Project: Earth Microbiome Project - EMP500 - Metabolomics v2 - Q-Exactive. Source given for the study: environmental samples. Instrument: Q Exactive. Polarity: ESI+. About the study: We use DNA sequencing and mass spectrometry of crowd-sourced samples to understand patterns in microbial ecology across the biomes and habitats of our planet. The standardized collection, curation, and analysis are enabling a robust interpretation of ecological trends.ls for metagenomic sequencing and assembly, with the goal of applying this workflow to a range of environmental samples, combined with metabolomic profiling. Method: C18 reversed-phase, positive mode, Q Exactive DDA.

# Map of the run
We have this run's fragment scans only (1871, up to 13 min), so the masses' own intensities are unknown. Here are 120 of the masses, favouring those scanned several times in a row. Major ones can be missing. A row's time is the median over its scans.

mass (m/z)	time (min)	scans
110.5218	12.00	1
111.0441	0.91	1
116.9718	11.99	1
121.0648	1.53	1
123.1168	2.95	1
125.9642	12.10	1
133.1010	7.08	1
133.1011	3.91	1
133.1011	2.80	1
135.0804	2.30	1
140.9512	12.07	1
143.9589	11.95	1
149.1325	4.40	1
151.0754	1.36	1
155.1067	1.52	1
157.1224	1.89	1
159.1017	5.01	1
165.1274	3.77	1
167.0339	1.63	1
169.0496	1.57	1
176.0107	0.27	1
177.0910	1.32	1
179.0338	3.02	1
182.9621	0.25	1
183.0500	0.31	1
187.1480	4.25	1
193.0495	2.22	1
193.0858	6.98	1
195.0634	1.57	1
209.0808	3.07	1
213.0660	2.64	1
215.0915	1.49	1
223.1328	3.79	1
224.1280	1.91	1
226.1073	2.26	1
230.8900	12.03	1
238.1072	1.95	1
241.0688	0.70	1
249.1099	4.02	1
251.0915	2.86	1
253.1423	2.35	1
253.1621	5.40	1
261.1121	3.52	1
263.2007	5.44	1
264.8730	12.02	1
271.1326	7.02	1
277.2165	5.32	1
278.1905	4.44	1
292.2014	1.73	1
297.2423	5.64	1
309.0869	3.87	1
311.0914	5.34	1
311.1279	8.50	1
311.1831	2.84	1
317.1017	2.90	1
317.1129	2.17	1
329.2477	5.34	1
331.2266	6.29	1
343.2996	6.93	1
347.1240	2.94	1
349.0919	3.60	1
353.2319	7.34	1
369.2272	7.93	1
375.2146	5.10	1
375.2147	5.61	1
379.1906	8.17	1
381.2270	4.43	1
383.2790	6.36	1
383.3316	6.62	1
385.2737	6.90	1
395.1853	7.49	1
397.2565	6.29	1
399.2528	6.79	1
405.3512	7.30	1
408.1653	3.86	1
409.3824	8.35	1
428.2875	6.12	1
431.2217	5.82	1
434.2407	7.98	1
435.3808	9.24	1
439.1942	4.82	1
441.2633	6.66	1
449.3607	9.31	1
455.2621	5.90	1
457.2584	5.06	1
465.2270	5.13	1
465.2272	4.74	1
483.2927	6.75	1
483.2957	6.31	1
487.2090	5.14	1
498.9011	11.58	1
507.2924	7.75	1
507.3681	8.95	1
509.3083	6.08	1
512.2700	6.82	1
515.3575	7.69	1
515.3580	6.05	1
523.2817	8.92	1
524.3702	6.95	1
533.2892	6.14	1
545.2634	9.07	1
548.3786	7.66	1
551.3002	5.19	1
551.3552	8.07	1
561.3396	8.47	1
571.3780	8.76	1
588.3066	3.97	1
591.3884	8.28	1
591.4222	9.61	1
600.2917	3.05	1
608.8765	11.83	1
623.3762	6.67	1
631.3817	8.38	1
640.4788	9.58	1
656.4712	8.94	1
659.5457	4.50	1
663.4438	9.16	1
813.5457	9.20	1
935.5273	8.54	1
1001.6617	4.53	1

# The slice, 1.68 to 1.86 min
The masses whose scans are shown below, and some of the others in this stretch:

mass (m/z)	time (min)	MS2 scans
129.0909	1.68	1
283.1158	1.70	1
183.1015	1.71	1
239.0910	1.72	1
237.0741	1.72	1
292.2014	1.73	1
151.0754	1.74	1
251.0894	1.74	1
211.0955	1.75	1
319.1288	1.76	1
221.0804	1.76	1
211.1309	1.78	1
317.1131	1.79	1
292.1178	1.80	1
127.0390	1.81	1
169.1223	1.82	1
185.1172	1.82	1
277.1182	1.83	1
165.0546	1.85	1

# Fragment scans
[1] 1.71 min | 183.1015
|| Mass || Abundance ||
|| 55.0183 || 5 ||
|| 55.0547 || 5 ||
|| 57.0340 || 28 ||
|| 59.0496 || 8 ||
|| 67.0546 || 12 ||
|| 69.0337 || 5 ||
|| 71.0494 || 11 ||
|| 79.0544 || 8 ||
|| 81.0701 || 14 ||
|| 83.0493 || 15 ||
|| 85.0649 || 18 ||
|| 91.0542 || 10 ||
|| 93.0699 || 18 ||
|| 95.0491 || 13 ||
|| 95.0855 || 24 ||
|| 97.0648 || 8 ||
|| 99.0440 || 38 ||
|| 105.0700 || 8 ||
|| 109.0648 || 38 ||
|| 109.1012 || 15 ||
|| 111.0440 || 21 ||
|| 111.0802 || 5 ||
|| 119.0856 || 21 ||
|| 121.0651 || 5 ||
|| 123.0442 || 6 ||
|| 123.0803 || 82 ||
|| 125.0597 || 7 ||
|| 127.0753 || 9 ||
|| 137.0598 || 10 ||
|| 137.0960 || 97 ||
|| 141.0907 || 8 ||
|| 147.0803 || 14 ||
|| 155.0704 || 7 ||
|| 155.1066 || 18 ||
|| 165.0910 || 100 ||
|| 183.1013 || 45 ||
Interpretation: Ion C10H15O3+, likely [M+H]+ of C10H14O3; structure open.
Peak formulas, by exact mass:
183.1013: C10H15O3+ (precursor)
165.0910: C10H13O2+ (H2O lost)
155.1066: C9H15O2+ (CO lost)
155.0704: C8H11O3+ (C2H4 lost)
147.0803: C10H11O+ (2 H2O lost)
141.0907: C8H13O2+ (C2H2O lost)
137.0960: C9H13O+ (CH2O2 lost)
137.0598: C8H9O2+ (C2H6O lost)
127.0753: C7H11O2+ (C3H4O lost)
125.0597: C7H9O2+ (C3H6O lost)
123.0803: C8H11O+ (C2H4O2 lost)
123.0442: C7H7O2+ (C3H8O lost)
121.0651: C8H9O+ (C2H6O2 lost)
119.0856: C9H11+ (CH2O2 + H2O lost)
111.0802: C7H11O+ (C3H4O2 lost)
111.0440: C6H7O2+ (C4H8O lost)
109.1012: C8H13+ (C2H2O3 lost)
109.0648: C7H9O+ (C3H6O2 lost)
105.0700: C8H9+ (C2H6O3 lost)
99.0440: C5H7O2+ (C5H8O lost)
97.0648: C6H9O+ (C4H6O2 lost)
95.0855: C7H11+ (C3H4O3 lost)
95.0491: C6H7O+ (C4H8O2 lost)
93.0699: C7H9+ (C3H6O3 lost)
91.0542: C7H7+ (C3H8O3 lost)
85.0649: C5H9O+ (C5H6O2 lost)
83.0493: C5H7O+
81.0701: C6H9+
79.0544: C6H7+
71.0494: C4H7O+
69.0337: C4H5O+
67.0546: C5H7+
59.0496: C3H7O+
57.0340: C3H5O+
55.0547: C4H7+
55.0183: C3H3O+

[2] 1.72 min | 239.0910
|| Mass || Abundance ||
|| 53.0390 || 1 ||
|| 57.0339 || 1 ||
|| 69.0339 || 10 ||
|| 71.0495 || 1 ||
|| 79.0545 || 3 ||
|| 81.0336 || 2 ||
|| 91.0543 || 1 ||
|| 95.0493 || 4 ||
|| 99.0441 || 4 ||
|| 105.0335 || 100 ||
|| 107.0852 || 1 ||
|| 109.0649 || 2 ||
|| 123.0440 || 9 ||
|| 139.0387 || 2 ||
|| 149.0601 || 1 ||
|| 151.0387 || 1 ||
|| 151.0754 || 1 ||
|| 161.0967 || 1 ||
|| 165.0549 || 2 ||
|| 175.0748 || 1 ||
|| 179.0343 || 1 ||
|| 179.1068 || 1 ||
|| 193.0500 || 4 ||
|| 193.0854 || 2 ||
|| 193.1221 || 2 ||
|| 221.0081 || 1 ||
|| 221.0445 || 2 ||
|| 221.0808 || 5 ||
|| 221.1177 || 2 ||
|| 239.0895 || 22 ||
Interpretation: Ion C12H15O5+, likely [M+H]+ of C12H14O5; structure open. Class: Benzene and substituted derivatives.
Peak formulas, by exact mass:
239.0895: C12H15O5+ (precursor)
221.0808: C12H13O4+ (H2O lost)
123.0440: C7H7O2+
105.0335: C7H5O+
99.0441: C5H7O2+
69.0339: C4H5O+

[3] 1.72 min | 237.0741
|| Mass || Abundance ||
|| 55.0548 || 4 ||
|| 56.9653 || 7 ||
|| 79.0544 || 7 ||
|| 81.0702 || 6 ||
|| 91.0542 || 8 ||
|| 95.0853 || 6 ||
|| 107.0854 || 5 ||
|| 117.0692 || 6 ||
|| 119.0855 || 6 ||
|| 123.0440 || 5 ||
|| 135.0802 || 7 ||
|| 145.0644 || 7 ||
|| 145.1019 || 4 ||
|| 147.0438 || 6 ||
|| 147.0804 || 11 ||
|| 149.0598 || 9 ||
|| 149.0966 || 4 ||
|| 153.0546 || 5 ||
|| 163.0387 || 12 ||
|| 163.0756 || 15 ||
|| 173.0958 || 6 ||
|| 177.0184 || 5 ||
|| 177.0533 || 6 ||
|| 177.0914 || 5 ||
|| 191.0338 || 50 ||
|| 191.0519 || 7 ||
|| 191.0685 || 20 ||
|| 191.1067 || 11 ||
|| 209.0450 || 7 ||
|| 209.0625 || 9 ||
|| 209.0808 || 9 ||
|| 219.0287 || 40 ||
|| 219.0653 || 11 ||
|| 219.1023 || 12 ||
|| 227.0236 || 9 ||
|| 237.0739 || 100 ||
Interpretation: Tentative composition C10H14NaO5+. This ion alone may not settle the call.

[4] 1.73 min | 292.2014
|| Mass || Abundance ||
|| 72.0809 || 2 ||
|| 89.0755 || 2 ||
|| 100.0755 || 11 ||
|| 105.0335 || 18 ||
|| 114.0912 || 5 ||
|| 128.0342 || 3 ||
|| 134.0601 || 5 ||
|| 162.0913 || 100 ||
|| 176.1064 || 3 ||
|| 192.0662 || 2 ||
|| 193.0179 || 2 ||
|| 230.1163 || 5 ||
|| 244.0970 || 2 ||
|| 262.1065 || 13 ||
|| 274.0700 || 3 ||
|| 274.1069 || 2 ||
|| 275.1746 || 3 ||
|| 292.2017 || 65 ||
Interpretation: Ion C16H26N3O2+, likely [M+H]+ of C16H25N3O2; structure open.
Chance of each structure for C16H25N3O2 [M+H]+:
0.13 CC(=O)NCCCCNCCCNC(=O)c1ccccc1 (in silico)
0.05 CC(=O)NCCCNCCCCNC(=O)c1ccccc1 (in silico)
0.82 none of these
Peak formulas, by exact mass:
292.2017: C16H26N3O2+ (precursor)
162.0913: C10H12NO+
134.0601: C8H8NO+
114.0912: C6H12NO+
105.0335: C7H5O+
100.0755: C5H10NO+

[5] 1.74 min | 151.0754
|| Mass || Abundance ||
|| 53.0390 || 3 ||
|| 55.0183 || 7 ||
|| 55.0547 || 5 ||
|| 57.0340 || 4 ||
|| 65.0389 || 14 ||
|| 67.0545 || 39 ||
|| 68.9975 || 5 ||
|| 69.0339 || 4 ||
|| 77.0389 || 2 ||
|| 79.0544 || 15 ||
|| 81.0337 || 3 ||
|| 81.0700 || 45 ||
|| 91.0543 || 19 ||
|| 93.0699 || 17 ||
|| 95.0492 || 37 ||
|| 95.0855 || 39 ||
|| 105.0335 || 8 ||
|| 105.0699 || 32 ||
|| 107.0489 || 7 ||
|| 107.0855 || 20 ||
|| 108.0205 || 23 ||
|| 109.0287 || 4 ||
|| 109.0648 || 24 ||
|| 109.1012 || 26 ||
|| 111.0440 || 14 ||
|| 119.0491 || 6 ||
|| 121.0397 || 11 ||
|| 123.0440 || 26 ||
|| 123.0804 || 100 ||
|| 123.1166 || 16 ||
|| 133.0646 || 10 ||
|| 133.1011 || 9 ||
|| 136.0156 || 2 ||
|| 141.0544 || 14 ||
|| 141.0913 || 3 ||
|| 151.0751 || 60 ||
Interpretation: Ion formula C9H11O2+; adduct and structure open.
Peak formulas, by exact mass:
151.0751: C9H11O2+ (precursor)
133.0646: C9H9O+ (H2O lost)
123.0804: C8H11O+ (CO lost)
123.0440: C7H7O2+ (C2H4 lost)
119.0491: C8H7O+ (CH4O lost)
111.0440: C6H7O2+ (C3H4 lost)
109.0648: C7H9O+ (C2H2O lost)
109.0287: C6H5O2+ (C3H6 lost)
108.0205: C6H4O2+•
107.0855: C8H11+ (CO2 lost)
107.0489: C7H7O+ (C2H4O lost)
105.0699: C8H9+ (CH2O2 lost)
105.0335: C7H5O+ (C2H6O lost)
95.0855: C7H11+ (C2O2 lost)
95.0492: C6H7O+ (C3H4O lost)
93.0699: C7H9+ (C2H2O2 lost)
91.0543: C7H7+ (C2H4O2 lost)
81.0700: C6H9+ (C3H2O2 lost)
79.0544: C6H7+ (C3H4O2 lost)
69.0339: C4H5O+ (C5H6O lost)
68.9975: C3HO2+ (C6H10 lost)
67.0545: C5H7+ (C4H4O2 lost)
65.0389: C5H5+ (C4H6O2 lost)
55.0547: C4H7+ (C5H4O2 lost)
55.0183: C3H3O+ (C6H8O lost)

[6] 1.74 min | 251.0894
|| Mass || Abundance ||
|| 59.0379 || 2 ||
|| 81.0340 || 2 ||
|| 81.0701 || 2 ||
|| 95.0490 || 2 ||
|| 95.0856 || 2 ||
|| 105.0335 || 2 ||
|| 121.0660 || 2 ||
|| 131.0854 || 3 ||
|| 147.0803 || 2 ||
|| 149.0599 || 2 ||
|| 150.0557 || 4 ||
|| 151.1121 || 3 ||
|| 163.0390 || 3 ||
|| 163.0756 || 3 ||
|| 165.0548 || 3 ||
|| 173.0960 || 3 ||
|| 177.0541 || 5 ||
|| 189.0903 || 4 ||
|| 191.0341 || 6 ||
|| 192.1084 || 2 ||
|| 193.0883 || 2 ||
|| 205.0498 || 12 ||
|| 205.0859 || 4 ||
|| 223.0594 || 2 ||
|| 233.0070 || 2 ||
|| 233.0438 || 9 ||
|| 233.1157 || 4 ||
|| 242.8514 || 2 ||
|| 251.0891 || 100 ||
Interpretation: Tentative composition C11H16NaO5+. This ion alone may not settle the call.

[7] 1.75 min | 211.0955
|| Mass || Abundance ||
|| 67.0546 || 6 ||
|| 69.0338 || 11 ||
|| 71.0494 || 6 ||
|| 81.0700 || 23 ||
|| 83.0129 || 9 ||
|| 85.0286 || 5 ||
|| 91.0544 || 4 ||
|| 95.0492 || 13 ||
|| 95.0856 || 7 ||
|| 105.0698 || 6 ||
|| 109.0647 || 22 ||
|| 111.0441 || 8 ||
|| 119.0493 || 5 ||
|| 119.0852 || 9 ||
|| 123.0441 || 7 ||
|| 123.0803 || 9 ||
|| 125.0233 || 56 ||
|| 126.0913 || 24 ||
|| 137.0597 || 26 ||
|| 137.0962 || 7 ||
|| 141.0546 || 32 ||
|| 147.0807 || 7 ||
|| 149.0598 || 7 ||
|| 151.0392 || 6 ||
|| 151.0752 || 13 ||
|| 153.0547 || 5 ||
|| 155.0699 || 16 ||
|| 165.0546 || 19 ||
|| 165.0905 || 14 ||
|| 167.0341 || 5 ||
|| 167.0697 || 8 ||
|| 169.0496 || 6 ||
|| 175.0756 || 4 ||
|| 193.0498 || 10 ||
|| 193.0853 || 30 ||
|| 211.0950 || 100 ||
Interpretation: Neutral losses: H2O to 193.0853, CH2O2 to 165.0905, C2H6O to 165.0546, C2H4O2 to 151.0752. Small ions: 169.0496 C8H9O4+, 155.0699 C8H11O3+, 153.0547 C8H9O3+, 141.0546 C7H9O3+, 137.0962 C9H13O+, 137.0597 C8H9O2+, 125.0233 C6H5O3+, 123.0803 C8H11O+, 123.0441 C7H7O2+, 119.0852 C9H11+, 111.0441 C6H7O2+, 109.0647 C7H9O+, 105.0698 C8H9+, 95.0856 C7H11+, 95.0492 C6H7O+, 91.0544 C7H7+, 85.0286 C4H5O2+, 83.0129 C4H3O2+, 81.0700 C6H9+, 71.0494 C4H7O+, 69.0338 C4H5O+, 67.0546 C5H7+.

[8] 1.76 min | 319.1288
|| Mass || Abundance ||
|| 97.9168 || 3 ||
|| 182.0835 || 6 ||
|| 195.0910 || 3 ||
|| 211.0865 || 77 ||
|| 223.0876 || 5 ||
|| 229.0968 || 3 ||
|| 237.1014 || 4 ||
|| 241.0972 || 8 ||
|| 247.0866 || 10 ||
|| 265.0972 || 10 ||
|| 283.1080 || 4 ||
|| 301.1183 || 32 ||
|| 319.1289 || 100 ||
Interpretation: Ion C16H19N2O5+, likely [M+H]+ of C16H18N2O5; structure open.
Chance of each structure for C16H18N2O5 [M+H]+:
0.16 1-(1H-perimidin-2-yl)pentane-1,2,3,4,5-pentol, OCC(O)C(O)C(O)C(O)C1=Nc2cccc3cccc(c23)N1
0.13 1-(9H-pyrido[3,4-b]indol-1-yl)pentane-1,2,3,4,5-pentol, OCC(O)C(O)C(O)C(O)c1nccc2c1[nH]c1ccccc12 (in silico)
0.13 1-(1H-benzo[f]benzimidazol-2-yl)pentane-1,2,3,4,5-pentol, OCC(O)C(O)C(O)C(O)c1nc2cc3ccccc3cc2[nH]1
0.06 OCc1cc2c([nH]c3ccccc32)c(C(O)C(O)C(O)CO)n1
0.52 none of these
Peak formulas, by exact mass:
319.1289: C16H19N2O5+ (precursor)
301.1183: C16H17N2O4+ (H2O lost)
283.1080: C16H15N2O3+ (2 H2O lost)
265.0972: C16H13N2O2+ (3 H2O lost)
247.0866: C16H11N2O+
241.0972: C14H13N2O2+ (C2H6O3 lost)
237.1014: C15H13N2O+
229.0968: C13H13N2O2+ (C3H6O3 lost)
223.0876: C14H11N2O+
211.0865: C13H11N2O+

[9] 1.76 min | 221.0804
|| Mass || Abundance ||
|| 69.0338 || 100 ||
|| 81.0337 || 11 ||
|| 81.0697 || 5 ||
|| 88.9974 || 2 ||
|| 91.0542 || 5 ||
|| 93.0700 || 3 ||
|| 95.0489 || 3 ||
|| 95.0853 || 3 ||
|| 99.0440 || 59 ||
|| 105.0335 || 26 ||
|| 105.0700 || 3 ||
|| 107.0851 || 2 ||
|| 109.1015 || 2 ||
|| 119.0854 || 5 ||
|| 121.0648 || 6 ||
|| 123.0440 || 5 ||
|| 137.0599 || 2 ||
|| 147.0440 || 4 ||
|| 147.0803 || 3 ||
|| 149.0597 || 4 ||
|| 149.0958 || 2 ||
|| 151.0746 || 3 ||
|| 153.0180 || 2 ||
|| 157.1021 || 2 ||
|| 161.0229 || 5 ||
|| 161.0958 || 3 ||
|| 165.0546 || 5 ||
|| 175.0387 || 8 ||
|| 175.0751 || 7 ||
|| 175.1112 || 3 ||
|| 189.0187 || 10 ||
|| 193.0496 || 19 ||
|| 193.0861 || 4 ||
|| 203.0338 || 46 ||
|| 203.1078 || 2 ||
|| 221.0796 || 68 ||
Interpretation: Comes out with scan 2, and the two masses fit one molecule, C12H14O5, as [M+H]+ there and [M+H-H2O]+ here. So this ion is probably C12H13O4+.
Peak formulas, by exact mass:
221.0796: C12H13O4+ (precursor)
193.0861: C11H13O3+ (CO lost)
193.0496: C10H9O4+ (C2H4 lost)
175.0751: C11H11O2+ (CH2O2 lost)
175.0387: C10H7O3+ (C2H6O lost)
165.0546: C9H9O3+ (C3H4O lost)
161.0229: C9H5O3+ (C3H8O lost)
149.0597: C9H9O2+ (C3H4O2 lost)
123.0440: C7H7O2+ (C5H6O2 lost)
121.0648: C8H9O+
119.0854: C9H11+
105.0335: C7H5O+
99.0440: C5H7O2+
91.0542: C7H7+
81.0697: C6H9+
81.0337: C5H5O+
69.0338: C4H5O+

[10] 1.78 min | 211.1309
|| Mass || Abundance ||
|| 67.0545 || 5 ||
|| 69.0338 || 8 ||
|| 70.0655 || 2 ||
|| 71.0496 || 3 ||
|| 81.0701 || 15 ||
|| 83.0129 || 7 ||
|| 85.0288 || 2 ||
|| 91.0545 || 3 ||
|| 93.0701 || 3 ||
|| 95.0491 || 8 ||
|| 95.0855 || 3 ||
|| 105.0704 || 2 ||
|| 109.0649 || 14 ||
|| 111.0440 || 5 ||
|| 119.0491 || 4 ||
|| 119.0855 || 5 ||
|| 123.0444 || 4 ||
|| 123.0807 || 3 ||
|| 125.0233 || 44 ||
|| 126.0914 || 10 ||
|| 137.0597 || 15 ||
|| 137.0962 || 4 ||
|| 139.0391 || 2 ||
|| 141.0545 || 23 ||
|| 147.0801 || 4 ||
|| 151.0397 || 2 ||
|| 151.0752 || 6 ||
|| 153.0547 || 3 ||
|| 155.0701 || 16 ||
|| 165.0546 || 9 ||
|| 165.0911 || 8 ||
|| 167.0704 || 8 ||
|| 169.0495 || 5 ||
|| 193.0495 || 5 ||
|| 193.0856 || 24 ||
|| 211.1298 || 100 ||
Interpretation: Tentative composition C10H20NaO3+. The call may need more than this one scan.

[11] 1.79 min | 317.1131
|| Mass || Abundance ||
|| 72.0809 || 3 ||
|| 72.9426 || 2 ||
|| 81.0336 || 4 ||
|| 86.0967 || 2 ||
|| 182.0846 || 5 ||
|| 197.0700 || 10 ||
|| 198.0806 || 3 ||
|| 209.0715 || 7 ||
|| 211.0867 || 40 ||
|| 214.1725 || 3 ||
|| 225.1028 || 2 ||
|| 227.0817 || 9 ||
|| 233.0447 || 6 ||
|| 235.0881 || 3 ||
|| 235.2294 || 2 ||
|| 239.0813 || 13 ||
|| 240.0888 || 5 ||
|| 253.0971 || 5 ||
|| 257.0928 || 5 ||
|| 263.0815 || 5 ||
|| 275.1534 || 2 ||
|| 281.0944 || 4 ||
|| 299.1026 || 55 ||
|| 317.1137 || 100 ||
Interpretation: Ion C16H17N2O5+, likely [M+H]+ of C16H16N2O5; structure open. Class: Harmala alkaloids.
Peak formulas, by exact mass:
317.1137: C16H17N2O5+ (precursor)
299.1026: C16H15N2O4+ (H2O lost)
263.0815: C16H11N2O2+ (3 H2O lost)
257.0928: C14H13N2O3+ (C2H4O2 lost)
253.0971: C15H13N2O2+ (CH2O2 + H2O lost)
239.0813: C14H11N2O2+ (C2H6O3 lost)
233.0447: C12H9O5+ (C4H8N2 lost)
227.0817: C13H11N2O2+ (C3H6O3 lost)
225.1028: C14H13N2O+ (C2H4O4 lost)
211.0867: C13H11N2O+
209.0715: C13H9N2O+
197.0700: C12H9N2O+
81.0336: C5H5O+
72.0809: C4H10N+

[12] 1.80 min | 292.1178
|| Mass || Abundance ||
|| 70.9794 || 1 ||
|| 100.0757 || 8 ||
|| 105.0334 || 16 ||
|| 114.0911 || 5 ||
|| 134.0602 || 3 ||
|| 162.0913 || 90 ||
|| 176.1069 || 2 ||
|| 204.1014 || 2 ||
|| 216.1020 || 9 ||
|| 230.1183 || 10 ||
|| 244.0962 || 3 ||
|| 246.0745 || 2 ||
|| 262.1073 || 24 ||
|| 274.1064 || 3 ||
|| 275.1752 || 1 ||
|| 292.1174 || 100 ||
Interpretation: Ion formula C15H18NO5+; adduct and structure open.
Peak formulas, by exact mass:
292.1174: C15H18NO5+ (precursor)
262.1073: C14H16NO4+ (CH2O lost)
230.1183: C14H16NO2+ (CH2O3 lost)
216.1020: C13H14NO2+ (C2H4O3 lost)
162.0913: C10H12NO+
114.0911: C6H12NO+
105.0334: C7H5O+
100.0757: C5H10NO+

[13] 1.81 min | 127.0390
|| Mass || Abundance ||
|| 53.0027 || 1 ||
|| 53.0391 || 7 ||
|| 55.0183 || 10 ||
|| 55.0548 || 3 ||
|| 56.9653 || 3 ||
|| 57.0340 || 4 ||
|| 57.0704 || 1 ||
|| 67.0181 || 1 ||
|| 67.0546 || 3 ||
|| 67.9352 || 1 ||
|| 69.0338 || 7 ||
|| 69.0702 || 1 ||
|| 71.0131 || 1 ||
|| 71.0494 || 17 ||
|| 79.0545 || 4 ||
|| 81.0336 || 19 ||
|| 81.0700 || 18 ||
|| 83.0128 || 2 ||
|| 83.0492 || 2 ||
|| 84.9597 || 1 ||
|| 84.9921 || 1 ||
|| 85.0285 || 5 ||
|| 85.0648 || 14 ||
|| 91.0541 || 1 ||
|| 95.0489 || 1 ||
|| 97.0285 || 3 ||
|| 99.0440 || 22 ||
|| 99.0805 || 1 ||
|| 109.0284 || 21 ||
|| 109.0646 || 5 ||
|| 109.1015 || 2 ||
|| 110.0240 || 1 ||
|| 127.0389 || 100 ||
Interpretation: Ion formula C6H7O3+; adduct and structure open.
Peak formulas, by exact mass:
127.0389: C6H7O3+ (precursor)
109.0284: C6H5O2+ (H2O lost)
99.0440: C5H7O2+ (CO lost)
97.0285: C5H5O2+ (CH2O lost)
85.0285: C4H5O2+ (C2H2O lost)
84.9921: C3HO3+ (C3H6 lost)
83.0492: C5H7O+ (CO2 lost)
83.0128: C4H3O2+ (C2H4O lost)
81.0336: C5H5O+ (CH2O2 lost)
71.0494: C4H7O+ (C2O2 lost)
71.0131: C3H3O2+ (C3H4O lost)
69.0338: C4H5O+ (C2H2O2 lost)
57.0340: C3H5O+ (C3H2O2 lost)
55.0548: C4H7+ (C2O3 lost)
55.0183: C3H3O+ (C3H4O2 lost)
53.0391: C4H5+ (C2H2O3 lost)

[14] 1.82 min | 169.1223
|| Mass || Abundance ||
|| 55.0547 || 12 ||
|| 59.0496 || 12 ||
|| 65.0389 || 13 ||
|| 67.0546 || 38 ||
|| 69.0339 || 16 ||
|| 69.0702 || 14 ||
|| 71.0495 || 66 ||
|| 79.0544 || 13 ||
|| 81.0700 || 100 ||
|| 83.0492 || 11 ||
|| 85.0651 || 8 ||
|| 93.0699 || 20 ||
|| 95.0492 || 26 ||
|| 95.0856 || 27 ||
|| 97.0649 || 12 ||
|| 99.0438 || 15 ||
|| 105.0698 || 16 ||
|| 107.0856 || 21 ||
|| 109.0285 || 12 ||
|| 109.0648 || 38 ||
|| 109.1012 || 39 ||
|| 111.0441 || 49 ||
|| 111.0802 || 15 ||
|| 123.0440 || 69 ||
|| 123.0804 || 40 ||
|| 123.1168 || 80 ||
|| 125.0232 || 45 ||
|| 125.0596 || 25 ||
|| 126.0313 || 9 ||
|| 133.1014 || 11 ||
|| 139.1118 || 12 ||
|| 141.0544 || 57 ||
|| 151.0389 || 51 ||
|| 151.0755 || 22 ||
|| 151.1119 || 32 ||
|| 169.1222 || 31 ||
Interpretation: Ion formula C10H17O2+; adduct and structure open.
Peak formulas, by exact mass:
169.1222: C10H17O2+ (precursor)
151.1119: C10H15O+ (H2O lost)
139.1118: C9H15O+ (CH2O lost)
133.1014: C10H13+ (2 H2O lost)
125.0596: C7H9O2+ (C3H8 lost)
123.1168: C9H15+ (CH2O2 lost)
123.0804: C8H11O+ (C2H6O lost)
111.0802: C7H11O+ (C3H6O lost)
111.0441: C6H7O2+ (C4H10 lost)
109.1012: C8H13+ (C2H4O2 lost)
109.0648: C7H9O+ (C3H8O lost)
107.0856: C8H11+ (C2H6O2 lost)
105.0698: C8H9+
99.0438: C5H7O2+ (C5H10 lost)
97.0649: C6H9O+ (C4H8O lost)
95.0856: C7H11+ (C3H6O2 lost)
95.0492: C6H7O+ (C4H10O lost)
93.0699: C7H9+ (C3H8O2 lost)
85.0651: C5H9O+ (C5H8O lost)
83.0492: C5H7O+ (C5H10O lost)
81.0700: C6H9+ (C4H8O2 lost)
79.0544: C6H7+ (C4H10O2 lost)
71.0495: C4H7O+ (C6H10O lost)
69.0702: C5H9+
69.0339: C4H5O+
67.0546: C5H7+
65.0389: C5H5+
59.0496: C3H7O+
55.0547: C4H7+

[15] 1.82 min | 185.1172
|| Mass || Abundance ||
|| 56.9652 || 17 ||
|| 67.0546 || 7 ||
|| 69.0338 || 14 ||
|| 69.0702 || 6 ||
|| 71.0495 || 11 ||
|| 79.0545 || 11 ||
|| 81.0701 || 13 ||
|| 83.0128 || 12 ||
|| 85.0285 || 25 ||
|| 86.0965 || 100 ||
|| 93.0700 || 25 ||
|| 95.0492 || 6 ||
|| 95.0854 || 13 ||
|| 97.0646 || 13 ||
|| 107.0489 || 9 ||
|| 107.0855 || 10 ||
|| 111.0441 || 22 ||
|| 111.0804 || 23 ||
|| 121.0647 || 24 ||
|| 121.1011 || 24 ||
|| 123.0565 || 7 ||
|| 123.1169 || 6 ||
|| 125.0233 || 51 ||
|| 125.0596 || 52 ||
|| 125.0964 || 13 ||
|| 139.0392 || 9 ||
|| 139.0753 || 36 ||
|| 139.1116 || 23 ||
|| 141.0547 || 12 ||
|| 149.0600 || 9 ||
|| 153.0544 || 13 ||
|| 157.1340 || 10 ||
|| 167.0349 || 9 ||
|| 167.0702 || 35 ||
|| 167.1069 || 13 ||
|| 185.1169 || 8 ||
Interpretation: Neutral losses: H2O to 167.1069, CH2O2 to 139.1116, C2H6O to 139.0753, C2H4O2 to 125.0964. Small ions: 167.1069 C10H15O2+, 141.0547 C7H9O3+, 139.1116 C9H15O+, 125.0964 C8H13O+, 125.0596 C7H9O2+, 123.1169 C9H15+, 111.0804 C7H11O+, 111.0441 C6H7O2+, 107.0855 C8H11+, 97.0646 C6H9O+, 95.0854 C7H11+, 95.0492 C6H7O+, 93.0700 C7H9+, 85.0285 C4H5O2+, 83.0128 C4H3O2+, 81.0701 C6H9+, 79.0545 C6H7+, 71.0495 C4H7O+, 69.0702 C5H9+, 69.0338 C4H5O+, 67.0546 C5H7+.

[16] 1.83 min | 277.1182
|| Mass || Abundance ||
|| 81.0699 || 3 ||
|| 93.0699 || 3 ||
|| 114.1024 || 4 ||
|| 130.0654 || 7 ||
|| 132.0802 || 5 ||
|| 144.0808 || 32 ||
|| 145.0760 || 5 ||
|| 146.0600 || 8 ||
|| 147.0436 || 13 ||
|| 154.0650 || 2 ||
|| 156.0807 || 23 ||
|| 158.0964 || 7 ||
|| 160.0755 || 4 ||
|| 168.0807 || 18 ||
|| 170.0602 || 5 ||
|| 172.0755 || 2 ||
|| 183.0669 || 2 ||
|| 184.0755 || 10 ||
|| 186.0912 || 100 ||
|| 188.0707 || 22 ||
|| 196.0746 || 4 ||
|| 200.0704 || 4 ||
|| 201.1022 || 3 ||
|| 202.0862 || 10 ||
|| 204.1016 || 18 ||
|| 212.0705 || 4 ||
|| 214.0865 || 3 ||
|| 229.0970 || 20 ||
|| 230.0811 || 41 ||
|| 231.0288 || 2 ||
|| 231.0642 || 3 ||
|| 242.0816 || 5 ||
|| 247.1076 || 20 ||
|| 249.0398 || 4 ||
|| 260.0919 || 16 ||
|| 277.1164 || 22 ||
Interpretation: Ion C14H17N2O4+, likely [M+H]+ of C14H16N2O4; structure open.
Peak formulas, by exact mass:
277.1164: C14H17N2O4+ (precursor)
260.0919: C14H14NO4+ (NH3 lost)
247.1076: C13H15N2O3+ (CH2O lost)
242.0816: C14H12NO3+ (H2O + NH3 lost)
230.0811: C13H12NO3+ (CH5NO lost)
229.0970: C13H13N2O2+ (CH4O2 lost)
204.1016: C12H14NO2+ (C2H3NO2 lost)
202.0862: C12H12NO2+ (C2H5NO2 lost)
188.0707: C11H10NO2+ (C3H7NO2 lost)
186.0912: C12H12NO+ (C2H5NO3 lost)
184.0755: C12H10NO+ (C2H7NO3 lost)
170.0602: C11H8NO+
168.0807: C12H10N+
160.0755: C10H10NO+
158.0964: C11H12N+
156.0807: C11H10N+
147.0436: C9H7O2+
146.0600: C9H8NO+
145.0760: C9H9N2+
144.0808: C10H10N+
132.0802: C9H10N+
130.0654: C9H8N+

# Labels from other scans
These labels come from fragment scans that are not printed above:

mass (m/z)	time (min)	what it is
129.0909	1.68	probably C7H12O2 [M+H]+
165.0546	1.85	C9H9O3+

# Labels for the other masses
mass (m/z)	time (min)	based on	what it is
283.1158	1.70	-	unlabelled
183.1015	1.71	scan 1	probably C10H14O3 [M+H]+
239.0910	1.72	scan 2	probably C12H14O5 [M+H]+
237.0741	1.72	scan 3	tentatively C10H14NaO5+
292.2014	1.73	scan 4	probably C16H25N3O2 [M+H]+
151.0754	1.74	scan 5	C9H11O2+
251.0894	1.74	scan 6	tentatively C11H16NaO5+
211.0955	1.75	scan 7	unlabelled
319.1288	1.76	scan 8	probably C16H18N2O5 [M+H]+
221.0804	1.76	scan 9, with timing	probably [M+H-H2O]+ of the molecule that gives 239.0910 (C12H14O5)
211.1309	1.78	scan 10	tentatively C10H20NaO3+
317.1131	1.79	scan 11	probably C16H16N2O5 [M+H]+
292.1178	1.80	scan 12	C15H18NO5+
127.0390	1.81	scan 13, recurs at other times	C6H7O3+ (perhaps background, or a peak's tail)
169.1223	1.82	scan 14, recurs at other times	C10H17O2+ (perhaps background, or a peak's tail)
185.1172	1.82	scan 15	unlabelled
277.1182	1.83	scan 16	probably C14H16N2O4 [M+H]+

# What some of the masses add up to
- At 1.72 min, 2 masses probably come from one molecule, C12H14O5: 239.0910 [M+H]+ and 221.0804 [M+H-H2O]+.